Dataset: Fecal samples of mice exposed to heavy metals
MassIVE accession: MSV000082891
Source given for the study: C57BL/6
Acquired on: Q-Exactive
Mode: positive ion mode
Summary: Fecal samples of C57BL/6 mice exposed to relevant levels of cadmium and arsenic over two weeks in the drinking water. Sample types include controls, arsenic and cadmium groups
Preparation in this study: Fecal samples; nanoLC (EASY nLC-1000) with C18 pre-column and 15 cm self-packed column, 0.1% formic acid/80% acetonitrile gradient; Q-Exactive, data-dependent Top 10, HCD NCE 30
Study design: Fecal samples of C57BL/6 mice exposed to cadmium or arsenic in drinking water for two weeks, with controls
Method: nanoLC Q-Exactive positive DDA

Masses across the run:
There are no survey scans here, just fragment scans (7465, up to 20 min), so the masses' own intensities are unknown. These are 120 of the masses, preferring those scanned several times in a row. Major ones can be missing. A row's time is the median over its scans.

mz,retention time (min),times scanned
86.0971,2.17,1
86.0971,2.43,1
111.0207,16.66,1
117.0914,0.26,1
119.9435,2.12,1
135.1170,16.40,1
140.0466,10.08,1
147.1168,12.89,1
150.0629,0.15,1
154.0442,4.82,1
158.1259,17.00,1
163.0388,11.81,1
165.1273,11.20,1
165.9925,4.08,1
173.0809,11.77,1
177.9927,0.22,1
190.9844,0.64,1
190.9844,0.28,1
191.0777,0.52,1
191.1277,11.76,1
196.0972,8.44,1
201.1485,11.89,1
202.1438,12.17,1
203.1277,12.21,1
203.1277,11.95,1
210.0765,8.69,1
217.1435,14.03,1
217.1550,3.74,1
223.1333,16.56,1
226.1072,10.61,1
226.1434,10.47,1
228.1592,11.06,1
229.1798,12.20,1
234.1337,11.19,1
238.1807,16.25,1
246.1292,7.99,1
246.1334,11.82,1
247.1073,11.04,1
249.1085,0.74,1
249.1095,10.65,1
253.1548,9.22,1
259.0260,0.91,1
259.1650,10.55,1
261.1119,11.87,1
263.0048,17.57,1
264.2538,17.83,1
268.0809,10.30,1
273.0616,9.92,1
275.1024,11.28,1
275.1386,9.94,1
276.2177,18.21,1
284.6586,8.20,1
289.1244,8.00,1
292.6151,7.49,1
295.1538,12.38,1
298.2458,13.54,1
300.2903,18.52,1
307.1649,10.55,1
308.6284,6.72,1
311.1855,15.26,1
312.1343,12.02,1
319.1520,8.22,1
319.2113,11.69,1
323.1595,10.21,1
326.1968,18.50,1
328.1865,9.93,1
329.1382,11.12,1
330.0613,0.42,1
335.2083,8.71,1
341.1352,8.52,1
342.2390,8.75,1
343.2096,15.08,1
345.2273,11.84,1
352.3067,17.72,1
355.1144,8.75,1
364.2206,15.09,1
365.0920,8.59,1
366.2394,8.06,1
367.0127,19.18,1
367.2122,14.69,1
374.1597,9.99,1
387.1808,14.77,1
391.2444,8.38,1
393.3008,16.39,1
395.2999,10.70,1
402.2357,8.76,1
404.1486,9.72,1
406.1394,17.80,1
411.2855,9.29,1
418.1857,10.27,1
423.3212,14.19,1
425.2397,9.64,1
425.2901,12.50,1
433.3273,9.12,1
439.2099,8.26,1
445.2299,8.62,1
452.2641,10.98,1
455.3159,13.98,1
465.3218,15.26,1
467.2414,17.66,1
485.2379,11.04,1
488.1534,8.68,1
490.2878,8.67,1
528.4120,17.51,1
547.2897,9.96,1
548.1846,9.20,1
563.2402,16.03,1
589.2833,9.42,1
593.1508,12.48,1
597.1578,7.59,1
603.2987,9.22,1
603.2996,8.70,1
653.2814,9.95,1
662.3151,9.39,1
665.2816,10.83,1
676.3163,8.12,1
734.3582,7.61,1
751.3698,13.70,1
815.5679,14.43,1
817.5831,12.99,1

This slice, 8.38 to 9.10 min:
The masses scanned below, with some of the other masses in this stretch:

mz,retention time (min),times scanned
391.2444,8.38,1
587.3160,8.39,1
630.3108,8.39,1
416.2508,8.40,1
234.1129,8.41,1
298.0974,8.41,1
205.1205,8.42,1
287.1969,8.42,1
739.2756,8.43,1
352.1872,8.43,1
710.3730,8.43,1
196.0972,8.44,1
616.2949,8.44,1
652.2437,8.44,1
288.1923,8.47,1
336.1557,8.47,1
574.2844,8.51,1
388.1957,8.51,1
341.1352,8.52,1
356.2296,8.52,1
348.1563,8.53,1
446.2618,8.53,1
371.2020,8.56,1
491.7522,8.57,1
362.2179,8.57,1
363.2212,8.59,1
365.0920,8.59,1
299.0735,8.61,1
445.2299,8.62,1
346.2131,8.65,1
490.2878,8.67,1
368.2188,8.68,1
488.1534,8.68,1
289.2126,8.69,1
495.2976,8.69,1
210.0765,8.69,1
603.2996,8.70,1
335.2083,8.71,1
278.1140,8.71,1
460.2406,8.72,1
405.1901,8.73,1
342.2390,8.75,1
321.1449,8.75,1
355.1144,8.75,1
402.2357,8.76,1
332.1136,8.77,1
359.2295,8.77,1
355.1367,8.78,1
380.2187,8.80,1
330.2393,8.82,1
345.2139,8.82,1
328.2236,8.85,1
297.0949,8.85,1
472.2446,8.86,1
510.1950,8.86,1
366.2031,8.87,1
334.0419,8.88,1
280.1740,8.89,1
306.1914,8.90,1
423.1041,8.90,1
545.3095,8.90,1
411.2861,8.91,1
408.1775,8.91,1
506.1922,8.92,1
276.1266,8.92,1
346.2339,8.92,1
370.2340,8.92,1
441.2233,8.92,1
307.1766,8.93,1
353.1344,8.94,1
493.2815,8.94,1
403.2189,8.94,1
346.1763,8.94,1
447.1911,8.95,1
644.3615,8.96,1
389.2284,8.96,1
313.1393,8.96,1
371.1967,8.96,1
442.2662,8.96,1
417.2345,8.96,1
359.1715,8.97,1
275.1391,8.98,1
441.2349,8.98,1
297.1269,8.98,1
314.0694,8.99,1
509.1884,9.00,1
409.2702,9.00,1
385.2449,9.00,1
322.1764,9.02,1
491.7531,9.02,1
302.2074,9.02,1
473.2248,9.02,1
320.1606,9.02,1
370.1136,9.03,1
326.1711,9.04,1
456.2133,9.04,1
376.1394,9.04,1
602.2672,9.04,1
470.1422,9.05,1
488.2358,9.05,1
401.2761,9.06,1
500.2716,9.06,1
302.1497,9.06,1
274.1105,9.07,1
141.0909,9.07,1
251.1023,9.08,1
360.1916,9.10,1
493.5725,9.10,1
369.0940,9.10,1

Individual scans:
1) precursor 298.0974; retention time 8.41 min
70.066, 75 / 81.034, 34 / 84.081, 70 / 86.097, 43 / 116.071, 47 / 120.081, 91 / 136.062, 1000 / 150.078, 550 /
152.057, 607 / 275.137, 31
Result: [M+H]+ of C11H15N5O3S; best candidate, uncertain: 5'-methylthioadenosine, CSCC1OC(n2cnc3c(N)ncnc32)C(O)C1O.
Peak formulas, by exact mass:
  m/z 70.066 C4H8N+
  m/z 84.081 C5H10N+
  m/z 86.097 C5H12N+
  m/z 116.071 C5H10NO2+
  m/z 120.081 C8H10N+
  m/z 136.062 C5H6N5+
  m/z 150.078 C6H8N5+
  m/z 152.057 C5H6N5O+
Structure candidates for C11H15N5O3S [M+H]+, most likely first:
  5'-methylthioadenosine, CSCC1OC(n2cnc3c(N)ncnc32)C(O)C1O, p=63%
  not listed, p=37%

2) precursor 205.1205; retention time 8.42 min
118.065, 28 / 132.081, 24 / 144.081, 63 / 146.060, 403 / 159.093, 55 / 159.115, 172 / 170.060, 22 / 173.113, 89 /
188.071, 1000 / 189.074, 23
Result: Ion formula C9H13N6+; adduct and structure open. May be an in-source fragment. Some main peaks are unassigned, so the spectrum may be mixed.

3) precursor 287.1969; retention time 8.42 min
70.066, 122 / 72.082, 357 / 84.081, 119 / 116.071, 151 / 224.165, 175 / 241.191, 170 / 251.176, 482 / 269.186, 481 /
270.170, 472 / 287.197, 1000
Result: Tentatively the lipid FA 10:2;O3 amide of putrescine (C14H26N2O4, [M+H]+).
Peak formulas, by exact mass:
  m/z 70.066 C4H8N+
  m/z 72.082 C4H10N+
  m/z 84.081 C5H10N+
  m/z 116.071 C5H10NO2+
  m/z 224.165 C13H22NO2+
  m/z 241.191 C13H25N2O2+
  m/z 251.176 C14H23N2O2+
  m/z 269.186 C14H25N2O3+
  m/z 270.170 C14H24NO4+
  m/z 287.197 C14H27N2O4+ precursor

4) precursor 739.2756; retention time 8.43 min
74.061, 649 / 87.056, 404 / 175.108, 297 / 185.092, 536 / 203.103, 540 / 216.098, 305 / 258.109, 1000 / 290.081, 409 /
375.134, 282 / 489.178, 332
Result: C27H47N8O12S2+; most likely C27H46N8O12S2 as [M+H]+. No structure assigned.
Peak formulas, by exact mass:
  m/z 74.061 C3H8NO+
  m/z 87.056 C3H7N2O+
  m/z 175.108 C7H15N2O3+
  m/z 203.103 C8H15N2O4+
  m/z 216.098 C8H14N3O4+

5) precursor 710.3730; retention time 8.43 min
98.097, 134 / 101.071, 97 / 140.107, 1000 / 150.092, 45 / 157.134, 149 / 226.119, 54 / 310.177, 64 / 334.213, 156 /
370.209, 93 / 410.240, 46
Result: Low-mass fragments fit 101.071 C4H9N2O+, 98.097 C6H12N+.

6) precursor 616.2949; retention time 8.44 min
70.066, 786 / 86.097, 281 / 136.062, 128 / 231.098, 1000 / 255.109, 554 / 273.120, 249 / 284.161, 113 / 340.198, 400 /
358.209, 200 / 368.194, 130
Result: Low-mass fragments fit 86.097 C5H12N+, 70.066 C4H8N+. Commonly read as 86.097 (leucine or isoleucine immonium), 70.066 (proline immonium), though other structures fit.

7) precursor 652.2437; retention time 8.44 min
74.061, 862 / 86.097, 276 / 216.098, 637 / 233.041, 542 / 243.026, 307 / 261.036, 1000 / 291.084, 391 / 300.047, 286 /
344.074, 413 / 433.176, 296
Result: Low-mass fragments fit 86.097 C5H12N+, 74.061 C3H8NO+.

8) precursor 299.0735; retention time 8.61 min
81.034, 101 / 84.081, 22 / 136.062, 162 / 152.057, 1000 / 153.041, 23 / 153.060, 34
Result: Low-mass fragments fit 81.034 C5H5O+.

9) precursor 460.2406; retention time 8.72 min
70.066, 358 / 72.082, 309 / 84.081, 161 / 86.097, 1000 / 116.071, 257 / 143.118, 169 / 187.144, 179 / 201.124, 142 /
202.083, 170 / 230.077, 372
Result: Best ion formula, uncertain: C19H34N5O8+. The call may need more than this one scan.
Peak formulas, by exact mass:
  m/z 70.066 C4H8N+
  m/z 72.082 C4H10N+
  m/z 84.081 C5H10N+
  m/z 86.097 C5H12N+
  m/z 116.071 C5H10NO2+
  m/z 143.118 C7H15N2O+
  m/z 187.144 C9H19N2O2+
  m/z 201.124 C9H17N2O3+
  m/z 202.083 C7H12N3O4+
  m/z 230.077 C8H12N3O5+

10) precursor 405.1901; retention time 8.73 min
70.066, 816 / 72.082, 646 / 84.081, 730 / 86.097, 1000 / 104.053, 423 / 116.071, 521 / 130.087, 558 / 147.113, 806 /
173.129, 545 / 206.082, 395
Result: Low-mass fragments fit 147.113 C6H15N2O2+, 116.071 C5H10NO2+, 86.097 C5H12N+, 84.081 C5H10N+, 72.082 C4H10N+, 70.066 C4H8N+. Commonly read as 86.097 (leucine or isoleucine immonium), 84.081 (lysine or pipecolate immonium), 70.066 (proline immonium), though other structures fit.

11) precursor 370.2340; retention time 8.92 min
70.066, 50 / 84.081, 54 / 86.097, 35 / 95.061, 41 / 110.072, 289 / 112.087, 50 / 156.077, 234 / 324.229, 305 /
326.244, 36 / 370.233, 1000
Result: Best ion formula, uncertain: C18H32N3O5+.
Peak formulas, by exact mass:
  m/z 70.066 C4H8N+
  m/z 84.081 C5H10N+
  m/z 86.097 C5H12N+
  m/z 95.061 C5H7N2+
  m/z 110.072 C5H8N3+
  m/z 112.087 C5H10N3+
  m/z 156.077 C6H10N3O2+
  m/z 324.229 C17H30N3O3+
  m/z 326.244 C17H32N3O3+
  m/z 370.233 C18H32N3O5+ precursor

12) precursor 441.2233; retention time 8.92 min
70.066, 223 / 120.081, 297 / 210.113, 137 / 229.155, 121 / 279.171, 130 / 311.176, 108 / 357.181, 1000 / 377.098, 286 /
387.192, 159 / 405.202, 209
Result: Mass differences fit 2 H2O to 405.202, 3 H2O to 387.192, C6H10O5 to 279.171. Low-mass fragments fit 120.081 C8H10N+, 70.066 C4H8N+. Commonly read as 120.081 (phenylalanine immonium), 70.066 (proline immonium), though other structures fit. Tentative formulas, best first: C21H33N2O8+, score 0.21.

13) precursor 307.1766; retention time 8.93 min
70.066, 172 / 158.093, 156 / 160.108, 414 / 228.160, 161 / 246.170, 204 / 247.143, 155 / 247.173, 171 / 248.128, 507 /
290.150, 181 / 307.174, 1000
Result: Level 3: C15H22N4O3 | [M+H]+ | FA 9:4 amide of arginine or isomer.
Peak formulas, by exact mass:
  m/z 70.066 C4H8N+
  m/z 158.093 C6H12N3O2+
  m/z 160.108 C6H14N3O2+
  m/z 248.128 C14H18NO3+
  m/z 290.150 C15H20N3O3+
  m/z 307.174 C15H23N4O3+ precursor

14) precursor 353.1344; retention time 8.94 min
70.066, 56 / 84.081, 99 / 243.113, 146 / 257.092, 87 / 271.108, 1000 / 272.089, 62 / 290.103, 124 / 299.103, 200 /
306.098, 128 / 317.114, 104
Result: Ion formula C16H21N2O7+; adduct and structure open.
Peak formulas, by exact mass:
  m/z 70.066 C4H8N+
  m/z 84.081 C5H10N+
  m/z 243.113 C14H15N2O2+
  m/z 257.092 C14H13N2O3+
  m/z 271.108 C15H15N2O3+
  m/z 290.103 C15H16NO5+
  m/z 299.103 C16H15N2O4+
  m/z 306.098 C15H16NO6+
  m/z 317.114 C16H17N2O5+

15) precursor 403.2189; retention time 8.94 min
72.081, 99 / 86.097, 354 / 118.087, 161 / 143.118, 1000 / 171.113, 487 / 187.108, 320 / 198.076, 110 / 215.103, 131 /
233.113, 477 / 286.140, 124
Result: C17H31N4O7+; most likely C17H30N4O7 as [M+H]+. No structure assigned.
Peak formulas, by exact mass:
  m/z 72.081 C4H10N+
  m/z 86.097 C5H12N+
  m/z 118.087 C5H12NO2+
  m/z 143.118 C7H15N2O+
  m/z 171.113 C8H15N2O2+
  m/z 187.108 C8H15N2O3+
  m/z 198.076 C9H12NO4+
  m/z 215.103 C9H15N2O4+
  m/z 233.113 C9H17N2O5+
  m/z 286.140 C12H20N3O5+

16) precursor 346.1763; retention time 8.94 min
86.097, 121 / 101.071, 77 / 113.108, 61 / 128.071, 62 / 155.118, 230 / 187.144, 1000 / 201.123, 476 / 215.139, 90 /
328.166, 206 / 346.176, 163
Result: C18H24N3O4+; most likely C18H23N3O4 as [M+H]+. No structure assigned.
Peak formulas, by exact mass:
  m/z 86.097 C5H12N+
  m/z 101.071 C4H9N2O+
  m/z 113.108 C6H13N2+
  m/z 128.071 C6H10NO2+
  m/z 155.118 C8H15N2O+
  m/z 187.144 C9H19N2O2+
  m/z 201.123 C9H17N2O3+
  m/z 215.139 C10H19N2O3+
  m/z 328.166 C18H22N3O3+
  m/z 346.176 C18H24N3O4+ precursor
Structure candidates for C18H23N3O4 [M+H]+, most likely first:
  CC(=O)NC(CCCCNCC(=O)c1c[nH]c2ccccc12)C(=O)O (in silico), p=13%
  not listed, p=87%

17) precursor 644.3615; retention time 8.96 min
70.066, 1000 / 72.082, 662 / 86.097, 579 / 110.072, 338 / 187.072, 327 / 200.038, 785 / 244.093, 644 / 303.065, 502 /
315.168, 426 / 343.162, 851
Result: C28H50N7O10+; most likely C28H49N7O10 as [M+H]+. No structure assigned.
Peak formulas, by exact mass:
  m/z 70.066 C4H8N+
  m/z 72.082 C4H10N+
  m/z 86.097 C5H12N+
  m/z 110.072 C5H8N3+
  m/z 187.072 C7H11N2O4+
  m/z 244.093 C9H14N3O5+

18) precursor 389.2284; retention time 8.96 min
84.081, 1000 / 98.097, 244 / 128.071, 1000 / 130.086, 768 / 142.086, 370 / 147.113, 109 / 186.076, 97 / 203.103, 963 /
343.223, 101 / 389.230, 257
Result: C18H33N2O7+; most likely C18H32N2O7 as [M+H]+. No structure assigned.
Peak formulas, by exact mass:
  m/z 84.081 C5H10N+
  m/z 98.097 C6H12N+
  m/z 128.071 C6H10NO2+
  m/z 130.086 C6H12NO2+
  m/z 142.086 C7H12NO2+
  m/z 147.113 C6H15N2O2+
  m/z 186.076 C8H12NO4+
  m/z 203.103 C8H15N2O4+
  m/z 343.223 C17H31N2O5+
  m/z 389.230 C18H33N2O7+ precursor

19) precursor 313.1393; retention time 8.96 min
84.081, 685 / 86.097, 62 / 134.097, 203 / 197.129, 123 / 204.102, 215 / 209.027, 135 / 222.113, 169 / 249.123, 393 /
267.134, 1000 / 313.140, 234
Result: Best ion formula, uncertain: C14H21N2O6+.
Peak formulas, by exact mass:
  m/z 84.081 C5H10N+
  m/z 86.097 C5H12N+
  m/z 134.097 C9H12N+
  m/z 197.129 C10H17N2O2+
  m/z 204.102 C12H14NO2+
  m/z 222.113 C12H16NO3+
  m/z 249.123 C13H17N2O3+
  m/z 267.134 C13H19N2O4+
  m/z 313.140 C14H21N2O6+ precursor
Structure candidates for C14H17NO6 [M+NH4]+, most likely first:
  2-[[(1R)-1-carboxy-2-phenylethyl]amino]pentanedioic acid, O=C(O)CCC(NC(Cc1ccccc1)C(=O)O)C(=O)O, p=12%
  not listed, p=88%

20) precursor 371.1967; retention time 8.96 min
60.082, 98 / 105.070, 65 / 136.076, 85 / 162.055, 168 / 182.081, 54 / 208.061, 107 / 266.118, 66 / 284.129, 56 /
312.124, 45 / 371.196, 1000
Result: C21H27N2O4+; most likely C21H27N2O4 as [M]+. No structure assigned.
Peak formulas, by exact mass:
  m/z 60.082 C3H10N+
  m/z 105.070 C8H9+
  m/z 136.076 C8H10NO+
  m/z 162.055 C9H8NO2+
  m/z 182.081 C9H12NO3+
  m/z 208.061 C10H10NO4+
  m/z 266.118 C17H16NO2+
  m/z 284.129 C17H18NO3+
  m/z 312.124 C18H18NO4+
  m/z 371.196 C21H27N2O4+ precursor
Structure candidates for C21H27N2O4 [M]+, most likely first:
  C[N+](C)(C)C(Cc1ccccc1)C(=O)NC(Cc1ccc(O)cc1)C(=O)O (in silico), p=21%
  not listed, p=79%

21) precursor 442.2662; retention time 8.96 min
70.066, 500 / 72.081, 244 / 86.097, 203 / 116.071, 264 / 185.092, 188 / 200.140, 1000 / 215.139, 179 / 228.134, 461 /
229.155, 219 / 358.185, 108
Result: C20H36N5O6+; most likely C20H35N5O6 as [M+H]+. No structure assigned.
Peak formulas, by exact mass:
  m/z 70.066 C4H8N+
  m/z 72.081 C4H10N+
  m/z 86.097 C5H12N+
  m/z 116.071 C5H10NO2+
  m/z 185.092 C8H13N2O3+
  m/z 200.140 C9H18N3O2+
  m/z 215.139 C10H19N2O3+
  m/z 228.134 C10H18N3O3+
  m/z 229.155 C11H21N2O3+
  m/z 358.185 C15H26N4O6+•

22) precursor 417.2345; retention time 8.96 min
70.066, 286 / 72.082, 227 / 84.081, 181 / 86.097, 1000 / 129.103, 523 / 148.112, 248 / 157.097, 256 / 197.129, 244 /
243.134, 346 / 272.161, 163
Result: C18H33N4O7+; most likely C18H32N4O7 as [M+H]+. No structure assigned.
Peak formulas, by exact mass:
  m/z 70.066 C4H8N+
  m/z 72.082 C4H10N+
  m/z 84.081 C5H10N+
  m/z 86.097 C5H12N+
  m/z 129.103 C6H13N2O+
  m/z 148.112 C10H14N+
  m/z 157.097 C7H13N2O2+
  m/z 197.129 C10H17N2O2+
  m/z 243.134 C11H19N2O4+
  m/z 272.161 C12H22N3O4+

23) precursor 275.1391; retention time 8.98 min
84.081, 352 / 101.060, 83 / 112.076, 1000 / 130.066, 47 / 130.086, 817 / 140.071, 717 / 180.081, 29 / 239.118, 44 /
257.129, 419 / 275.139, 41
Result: C15H19N2O3+; most likely C15H18N2O3 as [M+H]+. No structure assigned.
Peak formulas, by exact mass:
  m/z 84.081 C5H10N+
  m/z 101.060 C5H9O2+
  m/z 112.076 C6H10NO+
  m/z 130.066 C9H8N+
  m/z 130.086 C6H12NO2+
  m/z 140.071 C7H10NO2+
  m/z 239.118 C15H15N2O+
  m/z 257.129 C15H17N2O2+
  m/z 275.139 C15H19N2O3+ precursor
Structure candidates for C15H18N2O3 [M+H]+, most likely first:
  O=C(O)CCCCNCC(=O)c1c[nH]c2ccccc12 (in silico), p=10%
  not listed, p=90%

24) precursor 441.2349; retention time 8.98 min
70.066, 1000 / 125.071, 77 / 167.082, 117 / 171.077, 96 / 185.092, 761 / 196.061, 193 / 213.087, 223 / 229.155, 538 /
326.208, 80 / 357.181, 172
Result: C20H33N4O7+; most likely C20H32N4O7 as [M+H]+. No structure assigned. Class: Polypeptides.
Peak formulas, by exact mass:
  m/z 70.066 C4H8N+
  m/z 125.071 C6H9N2O+
  m/z 167.082 C8H11N2O2+
  m/z 171.077 C7H11N2O3+
  m/z 185.092 C8H13N2O3+
  m/z 196.061 C9H10NO4+
  m/z 213.087 C9H13N2O4+
  m/z 229.155 C11H21N2O3+
  m/z 326.208 C16H28N3O4+

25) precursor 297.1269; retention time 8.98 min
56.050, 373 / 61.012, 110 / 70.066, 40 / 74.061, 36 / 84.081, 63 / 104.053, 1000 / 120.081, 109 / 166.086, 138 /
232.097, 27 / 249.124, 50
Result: Neutral formula C14H20N2O3S ([M+H]+); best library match H-Met-Phe-OH, SMILES CSCCC(N)C(=O)NC(Cc1ccccc1)C(=O)O. Regioisomers cannot be ruled out by MS2.
Peak formulas, by exact mass:
  m/z 56.050 C3H6N+
  m/z 61.012 C2H5S+
  m/z 70.066 C4H8N+
  m/z 74.061 C3H8NO+
  m/z 84.081 C5H10N+
  m/z 104.053 C4H10NS+ from *C(N)CCSC
  m/z 120.081 C8H10N+ phenylalanine immonium
  m/z 166.086 C9H12NO2+ from *NC(Cc1ccccc1)C(=O)O
  m/z 232.097 C13H14NO3+
  m/z 249.124 C13H17N2O3+

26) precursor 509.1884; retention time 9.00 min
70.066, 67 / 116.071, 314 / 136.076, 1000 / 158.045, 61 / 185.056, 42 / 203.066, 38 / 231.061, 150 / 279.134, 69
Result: C22H29N4O10+; most likely C22H28N4O10 as [M+H]+. No structure assigned.
Peak formulas, by exact mass:
  m/z 70.066 C4H8N+
  m/z 116.071 C5H10NO2+
  m/z 136.076 C8H10NO+
  m/z 158.045 C6H8NO4+
  m/z 185.056 C7H9N2O4+
  m/z 231.061 C8H11N2O6+
  m/z 279.134 C14H19N2O4+
Structure candidates for C22H28N4O10 [M+H]+, most likely first:
  NC(CC(=O)O)C(=O)NC(CC(=O)O)C(=O)NC(Cc1ccc(O)cc1)C(=O)N1CCCC1C(=O)O (in silico), p=22%
  not listed, p=78%

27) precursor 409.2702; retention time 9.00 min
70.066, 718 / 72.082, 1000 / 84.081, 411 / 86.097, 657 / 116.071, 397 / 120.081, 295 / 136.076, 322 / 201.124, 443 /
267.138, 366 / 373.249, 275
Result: C22H37N2O5+; most likely C22H36N2O5 as [M+H]+. No structure assigned.
Peak formulas, by exact mass:
  m/z 70.066 C4H8N+
  m/z 72.082 C4H10N+
  m/z 84.081 C5H10N+
  m/z 86.097 C5H12N+
  m/z 116.071 C5H10NO2+
  m/z 120.081 C8H10N+
  m/z 136.076 C8H10NO+
  m/z 201.124 C9H17N2O3+
  m/z 373.249 C22H33N2O3+

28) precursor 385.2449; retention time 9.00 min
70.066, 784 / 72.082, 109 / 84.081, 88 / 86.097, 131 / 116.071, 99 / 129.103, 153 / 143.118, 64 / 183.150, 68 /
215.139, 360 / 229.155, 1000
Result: C18H33N4O5+; most likely C18H32N4O5 as [M+H]+. No structure assigned. Class: Polypeptides.
Peak formulas, by exact mass:
  m/z 70.066 C4H8N+
  m/z 72.082 C4H10N+
  m/z 84.081 C5H10N+
  m/z 86.097 C5H12N+
  m/z 116.071 C5H10NO2+
  m/z 129.103 C6H13N2O+
  m/z 143.118 C7H15N2O+
  m/z 183.150 C10H19N2O+
  m/z 215.139 C10H19N2O3+
  m/z 229.155 C11H21N2O3+
Structure candidates for C18H32N4O5 [M+H]+, most likely first:
  CC(C)CC(NC(=O)C1CCCN1C(=O)CNC(=O)C(N)C(C)C)C(=O)O (in silico), p=4%
  CCC(C)C(NC(=O)C1CCCN1C(=O)CNC(=O)C(N)C(C)C)C(=O)O (in silico), p=4%
  CCC(C)C(NC(=O)C1CCCN1C(=O)C(NC(=O)CN)C(C)C)C(=O)O (in silico), p=3%
  not listed, p=89%

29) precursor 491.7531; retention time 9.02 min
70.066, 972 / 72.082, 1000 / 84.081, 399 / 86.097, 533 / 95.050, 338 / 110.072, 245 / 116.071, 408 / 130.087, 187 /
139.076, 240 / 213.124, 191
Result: Low-mass fragments fit 116.071 C5H10NO2+, 95.050 C6H7O+, 86.097 C5H12N+, 84.081 C5H10N+, 72.082 C4H10N+, 70.066 C4H8N+. Commonly read as 86.097 (leucine or isoleucine immonium), 84.081 (lysine or pipecolate immonium), 70.066 (proline immonium), though other structures fit.

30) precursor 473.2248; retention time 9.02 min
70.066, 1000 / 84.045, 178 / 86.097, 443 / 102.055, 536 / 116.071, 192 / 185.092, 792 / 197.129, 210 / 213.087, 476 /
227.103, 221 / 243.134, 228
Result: C20H33N4O9+; most likely C20H32N4O9 as [M+H]+. No structure assigned.
Peak formulas, by exact mass:
  m/z 70.066 C4H8N+
  m/z 84.045 C4H6NO+
  m/z 86.097 C5H12N+
  m/z 102.055 C4H8NO2+
  m/z 116.071 C5H10NO2+
  m/z 185.092 C8H13N2O3+
  m/z 197.129 C10H17N2O2+
  m/z 213.087 C9H13N2O4+
  m/z 227.103 C10H15N2O4+
  m/z 243.134 C11H19N2O4+

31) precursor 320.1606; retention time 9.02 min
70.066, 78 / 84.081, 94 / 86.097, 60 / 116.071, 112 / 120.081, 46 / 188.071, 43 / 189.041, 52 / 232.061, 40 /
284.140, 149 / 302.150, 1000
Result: C16H22N3O4+; most likely C16H21N3O4 as [M+H]+. No structure assigned.
Peak formulas, by exact mass:
  m/z 70.066 C4H8N+
  m/z 84.081 C5H10N+
  m/z 86.097 C5H12N+
  m/z 116.071 C5H10NO2+
  m/z 120.081 C8H10N+
  m/z 188.071 C11H10NO2+
  m/z 284.140 C16H18N3O2+
  m/z 302.150 C16H20N3O3+
Structure candidates for C16H21N3O4 [M+H]+, most likely first:
  Gly-Phe-Pro, NCC(=O)NC(Cc1ccccc1)C(=O)N1CCCC1C(=O)O, p=35%
  Phe-Gly-Pro, NC(Cc1ccccc1)C(=O)NCC(=O)N1CCCC1C(=O)O, p=8%
  not listed, p=57%

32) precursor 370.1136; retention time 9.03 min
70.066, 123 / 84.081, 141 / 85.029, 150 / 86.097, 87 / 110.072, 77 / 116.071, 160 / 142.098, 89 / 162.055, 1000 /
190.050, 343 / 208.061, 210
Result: C16H20NO9+; most likely C16H19NO9 as [M+H]+. No structure assigned.
Peak formulas, by exact mass:
  m/z 70.066 C4H8N+
  m/z 84.081 C5H10N+
  m/z 85.029 C4H5O2+
  m/z 86.097 C5H12N+
  m/z 116.071 C5H10NO2+
  m/z 162.055 C9H8NO2+
  m/z 190.050 C10H8NO3+
  m/z 208.061 C10H10NO4+
Structure candidates for C16H19NO9 [M+H]+, most likely first:
  7-hydroxy-2-oxindole-3-acetic acid beta-glucoside, O=C(O)CC1C(=O)Nc2c(OC3OC(CO)C(O)C(O)C3O)cccc21, p=21%
  not listed, p=79%

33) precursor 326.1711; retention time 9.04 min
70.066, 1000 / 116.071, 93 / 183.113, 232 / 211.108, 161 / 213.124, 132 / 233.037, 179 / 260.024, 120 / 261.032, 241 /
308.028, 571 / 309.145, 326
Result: C15H24N3O5+; most likely C15H23N3O5 as [M+H]+. No structure assigned.
Peak formulas, by exact mass:
  m/z 70.066 C4H8N+
  m/z 116.071 C5H10NO2+
  m/z 183.113 C9H15N2O2+
  m/z 211.108 C10H15N2O3+
  m/z 213.124 C10H17N2O3+
  m/z 309.145 C15H21N2O5+

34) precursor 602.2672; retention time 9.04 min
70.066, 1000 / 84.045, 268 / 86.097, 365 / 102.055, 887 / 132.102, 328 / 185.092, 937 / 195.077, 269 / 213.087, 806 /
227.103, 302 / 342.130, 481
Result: C25H40N5O12+; most likely C25H39N5O12 as [M+H]+. No structure assigned.
Peak formulas, by exact mass:
  m/z 70.066 C4H8N+
  m/z 84.045 C4H6NO+
  m/z 86.097 C5H12N+
  m/z 102.055 C4H8NO2+
  m/z 132.102 C6H14NO2+
  m/z 185.092 C8H13N2O3+
  m/z 195.077 C9H11N2O3+
  m/z 213.087 C9H13N2O4+
  m/z 227.103 C10H15N2O4+
  m/z 342.130 C14H20N3O7+
Structure candidates for C25H39N5O12 [M+H]+, most likely first:
  CC(C)CC(NC(=O)C(CCC(=O)O)NC(=O)C(CCC(=O)O)NC(=O)C1CCCN1C(=O)C(N)CC(=O)O)C(=O)O (in silico), p=5%
  CCC(C)C(NC(=O)C(CCC(=O)O)NC(=O)C(CCC(=O)O)NC(=O)C1CCCN1C(=O)C(N)CC(=O)O)C(=O)O (in silico), p=5%
  not listed, p=90%

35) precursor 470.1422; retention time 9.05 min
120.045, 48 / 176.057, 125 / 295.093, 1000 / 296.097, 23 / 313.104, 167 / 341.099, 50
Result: C20H20N7O7+; most likely C20H19N7O7 as [M+H]+. No structure assigned.
Peak formulas, by exact mass:
  m/z 120.045 C7H6NO+
  m/z 341.099 C15H13N6O4+
Structure candidates for C20H19N7O7 [M+H]+, most likely first:
  N=c1nc(O)c2nc(CN(C=O)c3ccc(C(=O)NC(CCC(=O)O)C(=O)O)cc3)cnc2[nH]1, p=45%
  not listed, p=55%

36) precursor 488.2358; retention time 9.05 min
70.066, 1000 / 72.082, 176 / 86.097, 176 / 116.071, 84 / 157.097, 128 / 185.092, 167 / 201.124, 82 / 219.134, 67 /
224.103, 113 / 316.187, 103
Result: C20H34N5O9+; most likely C20H33N5O9 as [M+H]+. No structure assigned.
Peak formulas, by exact mass:
  m/z 70.066 C4H8N+
  m/z 72.082 C4H10N+
  m/z 86.097 C5H12N+
  m/z 116.071 C5H10NO2+
  m/z 157.097 C7H13N2O2+
  m/z 185.092 C8H13N2O3+
  m/z 201.124 C9H17N2O3+
  m/z 219.134 C9H19N2O4+
  m/z 224.103 C10H14N3O3+
  m/z 316.187 C14H26N3O5+

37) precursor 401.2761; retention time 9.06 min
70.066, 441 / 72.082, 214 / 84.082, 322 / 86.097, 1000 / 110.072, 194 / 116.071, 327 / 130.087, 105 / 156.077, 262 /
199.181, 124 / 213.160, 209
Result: C19H37N4O5+; most likely C19H36N4O5 as [M+H]+. No structure assigned.
Peak formulas, by exact mass:
  m/z 70.066 C4H8N+
  m/z 72.082 C4H10N+
  m/z 84.082 C5H10N+
  m/z 86.097 C5H12N+
  m/z 110.072 C5H8N3+
  m/z 116.071 C5H10NO2+
  m/z 130.087 C6H12NO2+
  m/z 156.077 C6H10N3O2+
  m/z 199.181 C11H23N2O+
  m/z 213.160 C11H21N2O2+

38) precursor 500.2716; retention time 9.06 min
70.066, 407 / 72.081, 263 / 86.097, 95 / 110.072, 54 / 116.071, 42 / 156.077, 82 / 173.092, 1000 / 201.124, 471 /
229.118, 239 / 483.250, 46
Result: C22H38N5O8+; most likely C22H37N5O8 as [M+H]+. No structure assigned.
Peak formulas, by exact mass:
  m/z 70.066 C4H8N+
  m/z 72.081 C4H10N+
  m/z 86.097 C5H12N+
  m/z 110.072 C5H8N3+
  m/z 116.071 C5H10NO2+
  m/z 156.077 C6H10N3O2+
  m/z 173.092 C7H13N2O3+
  m/z 201.124 C9H17N2O3+
  m/z 229.118 C10H17N2O4+
Structure candidates for C22H37N5O8 [M+H]+, most likely first:
  CC(C)CC(N)C(=O)NC(CC(=O)O)C(=O)NC(C(=O)N1CCCC1C(=O)NCC(=O)O)C(C)C (in silico), p=7%
  CC(C)CC(NC(=O)C(N)CC(=O)O)C(=O)NC(C(=O)N1CCCC1C(=O)NCC(=O)O)C(C)C (in silico), p=3%
  not listed, p=90%

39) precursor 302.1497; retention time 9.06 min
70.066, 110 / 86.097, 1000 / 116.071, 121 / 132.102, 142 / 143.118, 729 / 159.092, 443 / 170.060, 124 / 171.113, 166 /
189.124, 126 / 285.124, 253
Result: Ion formula C16H20N3O3+; adduct and structure open.
Peak formulas, by exact mass:
  m/z 70.066 C4H8N+
  m/z 86.097 C5H12N+
  m/z 116.071 C5H10NO2+
  m/z 132.102 C6H14NO2+
  m/z 143.118 C7H15N2O+
  m/z 159.092 C10H11N2+
  m/z 170.060 C11H8NO+
  m/z 171.113 C8H15N2O2+
  m/z 285.124 C16H17N2O3+

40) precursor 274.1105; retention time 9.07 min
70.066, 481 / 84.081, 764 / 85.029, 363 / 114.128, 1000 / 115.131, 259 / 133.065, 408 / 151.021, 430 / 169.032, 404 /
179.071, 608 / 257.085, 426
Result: Precursor ion composition C12H20NO4S+; no structure assigned.
Peak formulas, by exact mass:
  m/z 85.029 C4H5O2+
  m/z 133.065 C9H9O+
  m/z 169.032 C8H9O2S+
  m/z 179.071 C10H11O3+
  m/z 257.085 C12H17O4S+

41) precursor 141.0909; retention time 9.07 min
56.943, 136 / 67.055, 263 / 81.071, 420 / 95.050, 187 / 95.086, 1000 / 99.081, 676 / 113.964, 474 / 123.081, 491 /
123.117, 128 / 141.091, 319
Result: C8H13O2+; most likely C8H12O2 as [M+H]+. No structure assigned.
Peak formulas, by exact mass:
  m/z 67.055 C5H7+
  m/z 81.071 C6H9+
  m/z 95.050 C6H7O+
  m/z 95.086 C7H11+
  m/z 99.081 C6H11O+
  m/z 123.081 C8H11O+
  m/z 141.091 C8H13O2+ precursor

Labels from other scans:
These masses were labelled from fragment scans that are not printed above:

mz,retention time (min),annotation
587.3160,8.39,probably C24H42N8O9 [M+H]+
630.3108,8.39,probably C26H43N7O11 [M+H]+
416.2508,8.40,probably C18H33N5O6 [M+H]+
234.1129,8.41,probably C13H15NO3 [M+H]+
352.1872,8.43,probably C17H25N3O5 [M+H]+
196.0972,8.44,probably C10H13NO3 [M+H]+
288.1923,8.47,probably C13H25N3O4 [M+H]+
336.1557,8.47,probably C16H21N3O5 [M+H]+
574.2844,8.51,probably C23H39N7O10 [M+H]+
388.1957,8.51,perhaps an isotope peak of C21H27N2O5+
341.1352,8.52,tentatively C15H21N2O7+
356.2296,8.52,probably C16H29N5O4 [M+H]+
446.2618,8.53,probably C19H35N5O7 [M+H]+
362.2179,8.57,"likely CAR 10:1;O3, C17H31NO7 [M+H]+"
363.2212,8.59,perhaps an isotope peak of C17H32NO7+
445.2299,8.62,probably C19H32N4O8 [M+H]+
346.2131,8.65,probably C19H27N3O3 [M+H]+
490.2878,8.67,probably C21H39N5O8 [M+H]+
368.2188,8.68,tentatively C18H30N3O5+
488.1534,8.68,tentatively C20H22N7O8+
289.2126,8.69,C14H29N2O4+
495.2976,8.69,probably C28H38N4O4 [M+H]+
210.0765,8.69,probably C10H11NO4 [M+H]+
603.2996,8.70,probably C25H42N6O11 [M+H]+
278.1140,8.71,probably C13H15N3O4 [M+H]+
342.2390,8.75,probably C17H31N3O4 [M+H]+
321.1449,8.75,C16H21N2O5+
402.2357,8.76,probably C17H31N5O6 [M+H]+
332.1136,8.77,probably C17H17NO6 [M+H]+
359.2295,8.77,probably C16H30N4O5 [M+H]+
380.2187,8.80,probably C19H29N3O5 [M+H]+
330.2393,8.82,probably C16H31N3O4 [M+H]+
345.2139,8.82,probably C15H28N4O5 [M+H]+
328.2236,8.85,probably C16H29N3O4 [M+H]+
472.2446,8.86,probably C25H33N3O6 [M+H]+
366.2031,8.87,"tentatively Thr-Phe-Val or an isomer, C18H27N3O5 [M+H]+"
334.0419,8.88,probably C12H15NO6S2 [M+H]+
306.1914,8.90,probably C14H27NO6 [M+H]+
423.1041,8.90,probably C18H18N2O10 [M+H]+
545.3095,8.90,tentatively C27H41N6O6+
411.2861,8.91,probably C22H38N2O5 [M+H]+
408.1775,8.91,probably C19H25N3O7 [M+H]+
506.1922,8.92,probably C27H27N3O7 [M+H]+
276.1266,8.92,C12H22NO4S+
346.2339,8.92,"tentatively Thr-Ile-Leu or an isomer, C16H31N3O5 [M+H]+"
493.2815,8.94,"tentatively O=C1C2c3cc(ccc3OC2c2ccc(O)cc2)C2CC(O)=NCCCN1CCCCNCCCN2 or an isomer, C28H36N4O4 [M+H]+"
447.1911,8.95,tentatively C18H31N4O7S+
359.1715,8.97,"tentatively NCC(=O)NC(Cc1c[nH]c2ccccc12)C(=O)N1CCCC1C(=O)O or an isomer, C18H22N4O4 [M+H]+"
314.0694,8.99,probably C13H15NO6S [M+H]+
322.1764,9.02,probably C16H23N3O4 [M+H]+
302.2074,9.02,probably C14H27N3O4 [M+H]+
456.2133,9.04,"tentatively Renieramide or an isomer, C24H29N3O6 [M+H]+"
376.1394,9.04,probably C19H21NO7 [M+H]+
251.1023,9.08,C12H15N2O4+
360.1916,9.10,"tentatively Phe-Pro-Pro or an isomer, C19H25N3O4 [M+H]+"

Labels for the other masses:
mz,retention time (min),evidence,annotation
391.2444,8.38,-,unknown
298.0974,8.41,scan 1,"tentatively 5'-methylthioadenosine, C11H15N5O3S [M+H]+"
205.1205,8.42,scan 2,probably C9H13N6+ (the spectrum may be mixed)
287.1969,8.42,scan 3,"tentatively FA 10:2;O3 amide of putrescine, C14H26N2O4 [M+H]+"
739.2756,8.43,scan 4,probably C27H46N8O12S2 [M+H]+
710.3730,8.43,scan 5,unknown
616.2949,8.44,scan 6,unknown
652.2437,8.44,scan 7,unknown
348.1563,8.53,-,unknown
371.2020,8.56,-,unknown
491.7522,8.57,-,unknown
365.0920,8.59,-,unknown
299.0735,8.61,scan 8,unknown
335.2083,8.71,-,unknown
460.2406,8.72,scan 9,tentatively C19H34N5O8+
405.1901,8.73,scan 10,unknown
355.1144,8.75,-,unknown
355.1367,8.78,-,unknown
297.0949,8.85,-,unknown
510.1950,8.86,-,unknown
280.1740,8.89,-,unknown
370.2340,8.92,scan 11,tentatively C18H32N3O5+
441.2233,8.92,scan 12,unknown
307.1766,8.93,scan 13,"tentatively FA 9:4 amide of arginine or an isomer, C15H22N4O3 [M+H]+"
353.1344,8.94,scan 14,C16H21N2O7+
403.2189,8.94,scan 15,probably C17H30N4O7 [M+H]+
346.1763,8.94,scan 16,probably C18H23N3O4 [M+H]+
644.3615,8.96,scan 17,probably C28H49N7O10 [M+H]+
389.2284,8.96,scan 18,probably C18H32N2O7 [M+H]+
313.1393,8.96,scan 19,tentatively C14H21N2O6+
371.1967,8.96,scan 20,probably C21H27N2O4 [M]+
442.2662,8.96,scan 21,probably C20H35N5O6 [M+H]+
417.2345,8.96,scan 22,probably C18H32N4O7 [M+H]+
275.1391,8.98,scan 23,probably C15H18N2O3 [M+H]+
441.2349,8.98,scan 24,probably C20H32N4O7 [M+H]+
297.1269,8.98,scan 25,"putatively H-Met-Phe-OH, C14H20N2O3S [M+H]+"
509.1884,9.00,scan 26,probably C22H28N4O10 [M+H]+
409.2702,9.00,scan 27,probably C22H36N2O5 [M+H]+
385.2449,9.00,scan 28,probably C18H32N4O5 [M+H]+
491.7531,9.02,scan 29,unknown
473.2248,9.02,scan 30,probably C20H32N4O9 [M+H]+
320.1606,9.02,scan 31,probably C16H21N3O4 [M+H]+
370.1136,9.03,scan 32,probably C16H19NO9 [M+H]+
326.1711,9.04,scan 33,probably C15H23N3O5 [M+H]+
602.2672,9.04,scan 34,probably C25H39N5O12 [M+H]+
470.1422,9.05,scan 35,probably C20H19N7O7 [M+H]+
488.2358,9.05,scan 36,probably C20H33N5O9 [M+H]+
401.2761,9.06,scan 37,probably C19H36N4O5 [M+H]+
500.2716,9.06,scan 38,probably C22H37N5O8 [M+H]+
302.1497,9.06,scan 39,C16H20N3O3+
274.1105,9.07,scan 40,C12H20NO4S+
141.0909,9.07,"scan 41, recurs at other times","probably C8H12O2 [M+H]+ (perhaps background, or a peak's tail)"
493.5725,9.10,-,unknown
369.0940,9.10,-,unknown